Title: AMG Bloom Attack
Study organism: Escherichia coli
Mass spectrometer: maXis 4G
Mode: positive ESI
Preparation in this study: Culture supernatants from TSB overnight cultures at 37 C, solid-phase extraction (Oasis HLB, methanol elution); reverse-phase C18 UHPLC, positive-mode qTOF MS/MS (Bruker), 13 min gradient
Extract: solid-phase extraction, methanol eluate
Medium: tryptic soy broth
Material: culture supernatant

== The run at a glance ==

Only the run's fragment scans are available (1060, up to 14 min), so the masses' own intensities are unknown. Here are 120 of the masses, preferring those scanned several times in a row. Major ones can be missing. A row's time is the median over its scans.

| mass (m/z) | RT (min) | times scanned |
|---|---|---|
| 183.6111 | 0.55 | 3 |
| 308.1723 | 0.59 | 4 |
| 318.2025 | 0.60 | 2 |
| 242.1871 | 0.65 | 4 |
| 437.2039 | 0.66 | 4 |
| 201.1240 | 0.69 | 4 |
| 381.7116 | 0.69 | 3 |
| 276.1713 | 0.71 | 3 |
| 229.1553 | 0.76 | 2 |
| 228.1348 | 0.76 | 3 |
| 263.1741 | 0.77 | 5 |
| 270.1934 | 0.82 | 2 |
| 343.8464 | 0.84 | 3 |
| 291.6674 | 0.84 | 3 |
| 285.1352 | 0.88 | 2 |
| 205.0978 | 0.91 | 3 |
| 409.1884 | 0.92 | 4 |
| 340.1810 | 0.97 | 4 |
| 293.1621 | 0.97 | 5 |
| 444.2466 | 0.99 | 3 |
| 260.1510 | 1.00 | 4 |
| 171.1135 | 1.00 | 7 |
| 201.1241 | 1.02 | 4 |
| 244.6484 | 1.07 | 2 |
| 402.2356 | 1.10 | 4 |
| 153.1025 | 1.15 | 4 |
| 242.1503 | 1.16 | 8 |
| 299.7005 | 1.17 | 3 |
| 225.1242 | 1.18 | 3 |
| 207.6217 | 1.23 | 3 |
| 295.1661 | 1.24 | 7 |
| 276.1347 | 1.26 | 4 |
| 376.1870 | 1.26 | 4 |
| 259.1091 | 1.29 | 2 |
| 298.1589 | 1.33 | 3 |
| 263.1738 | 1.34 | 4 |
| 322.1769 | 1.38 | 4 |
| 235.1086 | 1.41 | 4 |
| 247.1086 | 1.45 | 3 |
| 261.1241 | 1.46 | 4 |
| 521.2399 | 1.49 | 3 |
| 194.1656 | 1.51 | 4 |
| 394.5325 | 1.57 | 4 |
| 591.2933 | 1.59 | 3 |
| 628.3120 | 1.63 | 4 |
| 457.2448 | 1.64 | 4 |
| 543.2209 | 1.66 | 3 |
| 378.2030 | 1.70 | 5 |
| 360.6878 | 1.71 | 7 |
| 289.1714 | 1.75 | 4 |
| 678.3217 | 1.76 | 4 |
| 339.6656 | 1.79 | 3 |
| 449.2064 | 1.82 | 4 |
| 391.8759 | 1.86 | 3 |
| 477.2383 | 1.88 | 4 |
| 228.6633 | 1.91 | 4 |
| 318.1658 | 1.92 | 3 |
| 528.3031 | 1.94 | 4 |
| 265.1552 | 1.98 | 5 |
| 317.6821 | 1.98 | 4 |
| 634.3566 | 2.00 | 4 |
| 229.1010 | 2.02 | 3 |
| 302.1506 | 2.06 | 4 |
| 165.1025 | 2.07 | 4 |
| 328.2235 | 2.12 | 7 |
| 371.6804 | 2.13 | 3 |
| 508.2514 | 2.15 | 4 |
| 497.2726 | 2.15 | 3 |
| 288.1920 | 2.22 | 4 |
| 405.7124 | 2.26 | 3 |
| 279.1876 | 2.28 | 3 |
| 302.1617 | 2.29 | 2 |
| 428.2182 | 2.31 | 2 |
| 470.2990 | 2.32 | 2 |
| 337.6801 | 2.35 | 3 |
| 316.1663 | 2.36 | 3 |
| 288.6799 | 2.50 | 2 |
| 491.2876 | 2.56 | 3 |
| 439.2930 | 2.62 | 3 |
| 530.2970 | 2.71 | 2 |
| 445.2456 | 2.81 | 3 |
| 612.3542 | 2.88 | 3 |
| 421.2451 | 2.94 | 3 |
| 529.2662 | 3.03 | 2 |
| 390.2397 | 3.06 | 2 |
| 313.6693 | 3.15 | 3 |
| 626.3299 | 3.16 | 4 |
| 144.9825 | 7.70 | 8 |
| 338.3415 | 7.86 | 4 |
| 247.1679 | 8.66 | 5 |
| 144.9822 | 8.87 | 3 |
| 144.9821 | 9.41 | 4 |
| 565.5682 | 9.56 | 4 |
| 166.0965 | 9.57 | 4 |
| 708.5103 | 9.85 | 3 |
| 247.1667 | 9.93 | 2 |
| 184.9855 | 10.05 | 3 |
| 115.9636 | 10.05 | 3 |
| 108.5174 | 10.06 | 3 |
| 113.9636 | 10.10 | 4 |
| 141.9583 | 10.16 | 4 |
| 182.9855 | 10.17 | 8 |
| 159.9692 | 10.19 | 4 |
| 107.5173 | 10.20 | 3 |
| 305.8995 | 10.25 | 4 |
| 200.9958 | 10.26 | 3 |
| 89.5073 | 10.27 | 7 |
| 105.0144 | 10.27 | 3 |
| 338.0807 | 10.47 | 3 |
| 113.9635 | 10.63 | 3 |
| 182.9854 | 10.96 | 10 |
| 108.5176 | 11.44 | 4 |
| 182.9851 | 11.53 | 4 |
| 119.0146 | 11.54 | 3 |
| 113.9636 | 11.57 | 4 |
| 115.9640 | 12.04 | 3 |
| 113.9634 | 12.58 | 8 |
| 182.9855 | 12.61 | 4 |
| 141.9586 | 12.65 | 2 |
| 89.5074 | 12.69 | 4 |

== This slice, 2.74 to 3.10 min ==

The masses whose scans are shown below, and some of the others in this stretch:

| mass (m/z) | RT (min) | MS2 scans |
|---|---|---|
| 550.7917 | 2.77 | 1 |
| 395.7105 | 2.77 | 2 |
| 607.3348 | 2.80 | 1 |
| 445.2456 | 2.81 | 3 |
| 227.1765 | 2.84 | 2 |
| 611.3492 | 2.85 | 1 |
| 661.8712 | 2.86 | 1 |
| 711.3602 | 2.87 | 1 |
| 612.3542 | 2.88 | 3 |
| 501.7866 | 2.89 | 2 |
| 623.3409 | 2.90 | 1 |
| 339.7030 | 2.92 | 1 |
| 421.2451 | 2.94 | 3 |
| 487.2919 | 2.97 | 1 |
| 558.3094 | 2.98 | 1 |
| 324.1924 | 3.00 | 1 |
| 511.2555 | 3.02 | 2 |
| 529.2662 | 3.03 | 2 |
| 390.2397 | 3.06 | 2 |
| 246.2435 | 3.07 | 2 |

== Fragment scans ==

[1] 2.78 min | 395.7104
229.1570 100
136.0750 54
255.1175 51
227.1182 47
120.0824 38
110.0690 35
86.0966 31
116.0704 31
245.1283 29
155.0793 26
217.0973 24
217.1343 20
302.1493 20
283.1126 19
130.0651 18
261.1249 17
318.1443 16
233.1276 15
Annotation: Small ions: 130.0651 C9H8N+, 116.0704 C5H10NO2+, 86.0966 C5H12N+.

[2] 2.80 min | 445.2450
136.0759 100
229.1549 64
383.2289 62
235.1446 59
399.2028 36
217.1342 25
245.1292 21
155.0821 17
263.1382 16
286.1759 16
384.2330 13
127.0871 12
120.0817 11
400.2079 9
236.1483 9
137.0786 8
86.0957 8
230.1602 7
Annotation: Mass differences fit C2H6O to 399.2028. Small ions: 86.0957 C5H12N+. Tentative formulas, best first: C23H33N4O5+ 0.09.

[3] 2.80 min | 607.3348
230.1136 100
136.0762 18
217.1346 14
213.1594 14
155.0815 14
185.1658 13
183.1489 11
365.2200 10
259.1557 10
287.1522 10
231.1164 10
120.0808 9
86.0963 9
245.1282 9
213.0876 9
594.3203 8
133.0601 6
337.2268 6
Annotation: Small ions: 120.0808 C8H10N+, 86.0963 C5H12N+.

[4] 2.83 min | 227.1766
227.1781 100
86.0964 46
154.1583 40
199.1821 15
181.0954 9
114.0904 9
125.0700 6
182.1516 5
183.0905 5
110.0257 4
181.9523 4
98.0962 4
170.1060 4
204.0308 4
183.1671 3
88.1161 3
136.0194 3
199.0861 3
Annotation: Mass differences fit CO to 199.1821. Small ions: 154.1583 C10H20N+, 98.0962 C6H12N+, 86.0964 C5H12N+. Tentative formulas, best first: C12H23N2O2+ 0.32.

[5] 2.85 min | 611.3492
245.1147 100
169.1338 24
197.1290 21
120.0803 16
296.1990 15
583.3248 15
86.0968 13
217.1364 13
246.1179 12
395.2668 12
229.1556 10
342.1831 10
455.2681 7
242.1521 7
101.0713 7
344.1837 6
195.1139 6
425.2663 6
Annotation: Small ions: 101.0713 C4H9N2O+, 86.0968 C5H12N+.

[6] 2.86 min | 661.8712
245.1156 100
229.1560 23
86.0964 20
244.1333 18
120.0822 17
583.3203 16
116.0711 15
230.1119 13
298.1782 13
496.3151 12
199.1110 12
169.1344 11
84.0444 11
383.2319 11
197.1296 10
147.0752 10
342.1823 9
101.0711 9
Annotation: Small ions: 116.0711 C5H10NO2+, 101.0711 C4H9N2O+, 86.0964 C5H12N+, 84.0444 C4H6NO+.

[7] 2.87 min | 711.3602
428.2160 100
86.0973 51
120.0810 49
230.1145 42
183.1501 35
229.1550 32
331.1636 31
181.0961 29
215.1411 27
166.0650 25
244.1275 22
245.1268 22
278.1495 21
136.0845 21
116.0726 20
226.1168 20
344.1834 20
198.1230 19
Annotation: Small ions: 120.0810 C8H10N+, 86.0973 C5H12N+.

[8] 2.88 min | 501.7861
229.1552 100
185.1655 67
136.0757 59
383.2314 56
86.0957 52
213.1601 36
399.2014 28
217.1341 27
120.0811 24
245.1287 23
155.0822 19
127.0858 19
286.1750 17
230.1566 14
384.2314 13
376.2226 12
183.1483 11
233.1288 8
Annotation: Small ions: 120.0811 C8H10N+, 86.0957 C5H12N+.

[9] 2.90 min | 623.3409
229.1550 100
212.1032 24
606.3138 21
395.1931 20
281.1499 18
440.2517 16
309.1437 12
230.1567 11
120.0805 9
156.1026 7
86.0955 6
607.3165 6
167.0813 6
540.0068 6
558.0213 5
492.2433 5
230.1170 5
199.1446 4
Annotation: C29H47N6O9+; most likely C29H46N6O9 as [M+H]+. No structure assigned. Estimated probability 0.78.
Peak formulas, by exact mass:
- 86.0955 C5H12N+
- 120.0805 C8H10N+
- 156.1026 C8H14NO2+
- 167.0813 C8H11N2O2+
- 199.1446 C10H19N2O2+
- 212.1032 C9H14N3O3+
- 229.1550 C11H21N2O3+
- 230.1170 C14H16NO2+
- 395.1931 C18H27N4O6+
- 606.3138 C29H44N5O9+

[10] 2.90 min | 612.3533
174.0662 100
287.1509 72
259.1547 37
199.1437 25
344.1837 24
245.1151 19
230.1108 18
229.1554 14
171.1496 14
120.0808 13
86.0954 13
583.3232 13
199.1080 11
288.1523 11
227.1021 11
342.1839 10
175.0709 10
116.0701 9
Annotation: Small ions: 120.0808 C8H10N+, 116.0701 C5H10NO2+, 86.0954 C5H12N+.

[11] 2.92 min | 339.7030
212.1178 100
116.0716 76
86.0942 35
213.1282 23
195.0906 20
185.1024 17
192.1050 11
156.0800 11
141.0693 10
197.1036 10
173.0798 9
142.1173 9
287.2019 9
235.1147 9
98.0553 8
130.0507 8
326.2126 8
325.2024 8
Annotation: Small ions: 116.0716 C5H10NO2+.

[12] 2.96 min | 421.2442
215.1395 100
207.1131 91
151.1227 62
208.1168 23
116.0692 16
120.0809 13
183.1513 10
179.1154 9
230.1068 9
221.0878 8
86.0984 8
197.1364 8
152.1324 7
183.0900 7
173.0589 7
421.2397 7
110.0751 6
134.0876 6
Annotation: C21H33N4O5+; most likely C21H32N4O5 as [M+H]+. No structure assigned. Estimated probability 0.77. Likely class: Carboxylic acids and derivatives.
Peak formulas, by exact mass:
- 120.0809 C8H10N+
- 151.1227 C9H15N2+
- 173.0589 C11H9O2+
- 183.0900 C12H11N2+
- 207.1131 C11H15N2O2+
- 215.1395 C10H19N2O3+
- 221.0878 C6H13N4O5+
- 421.2397 C21H33N4O5+ precursor

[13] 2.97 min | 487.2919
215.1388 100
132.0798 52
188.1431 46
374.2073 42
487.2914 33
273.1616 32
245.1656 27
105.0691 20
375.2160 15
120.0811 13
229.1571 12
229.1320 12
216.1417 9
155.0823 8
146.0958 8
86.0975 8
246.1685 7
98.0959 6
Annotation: C26H39N4O5+; most likely C26H38N4O5 as [M+H]+. No structure assigned. Estimated probability 0.75.
Peak formulas, by exact mass:
- 86.0975 C5H12N+
- 98.0959 C6H12N+
- 105.0691 C8H9+
- 120.0811 C8H10N+
- 132.0798 C9H10N+
- 146.0958 C10H12N+
- 155.0823 C7H11N2O2+
- 188.1431 C13H18N+
- 215.1388 C10H19N2O3+
- 229.1320 C14H17N2O+
- 229.1571 C16H21O+
- 245.1656 C15H21N2O+
- 273.1616 C16H21N2O2+
- 487.2914 C26H39N4O5+ precursor

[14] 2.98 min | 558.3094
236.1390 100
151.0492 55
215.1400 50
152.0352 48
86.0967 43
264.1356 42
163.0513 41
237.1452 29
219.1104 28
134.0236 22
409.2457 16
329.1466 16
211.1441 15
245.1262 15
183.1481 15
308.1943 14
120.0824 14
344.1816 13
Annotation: Small ions: 86.0967 C5H12N+.

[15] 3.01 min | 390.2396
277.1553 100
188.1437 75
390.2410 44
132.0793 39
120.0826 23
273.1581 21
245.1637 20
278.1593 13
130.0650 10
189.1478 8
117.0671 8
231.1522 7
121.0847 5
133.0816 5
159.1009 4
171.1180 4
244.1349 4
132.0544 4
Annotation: Ion formula probably C21H32N3O4+. Estimated probability 0.78.
Peak formulas, by exact mass:
- 117.0671 C4H9N2O2+
- 130.0650 C9H8N+
- 132.0793 C9H10N+
- 159.1009 C8H15O3+
- 171.1180 C13H15+
- 188.1437 C13H18N+
- 244.1349 C15H18NO2+
- 245.1637 C15H21N2O+
- 273.1581 C16H21N2O2+
- 390.2410 C21H32N3O4+ precursor

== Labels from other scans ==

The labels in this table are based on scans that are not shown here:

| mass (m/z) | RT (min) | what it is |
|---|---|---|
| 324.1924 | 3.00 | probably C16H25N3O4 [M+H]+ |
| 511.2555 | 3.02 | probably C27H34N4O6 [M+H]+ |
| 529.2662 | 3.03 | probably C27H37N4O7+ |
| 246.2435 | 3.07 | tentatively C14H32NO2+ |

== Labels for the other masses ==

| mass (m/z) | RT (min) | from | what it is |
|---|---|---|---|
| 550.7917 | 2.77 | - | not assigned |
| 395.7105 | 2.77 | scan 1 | not assigned |
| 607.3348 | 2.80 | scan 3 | not assigned |
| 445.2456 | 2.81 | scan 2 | not assigned |
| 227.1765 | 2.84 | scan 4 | not assigned |
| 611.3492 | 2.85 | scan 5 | not assigned |
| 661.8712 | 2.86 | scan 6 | not assigned |
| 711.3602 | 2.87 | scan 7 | not assigned |
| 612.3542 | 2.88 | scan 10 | not assigned |
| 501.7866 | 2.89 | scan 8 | not assigned |
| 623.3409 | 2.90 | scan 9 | probably C29H46N6O9 [M+H]+ |
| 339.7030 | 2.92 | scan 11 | not assigned |
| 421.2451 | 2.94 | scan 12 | probably C21H32N4O5 [M+H]+ |
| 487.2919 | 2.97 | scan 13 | probably C26H38N4O5 [M+H]+ |
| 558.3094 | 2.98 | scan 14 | not assigned |
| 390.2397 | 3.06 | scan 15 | tentatively C21H32N3O4+ |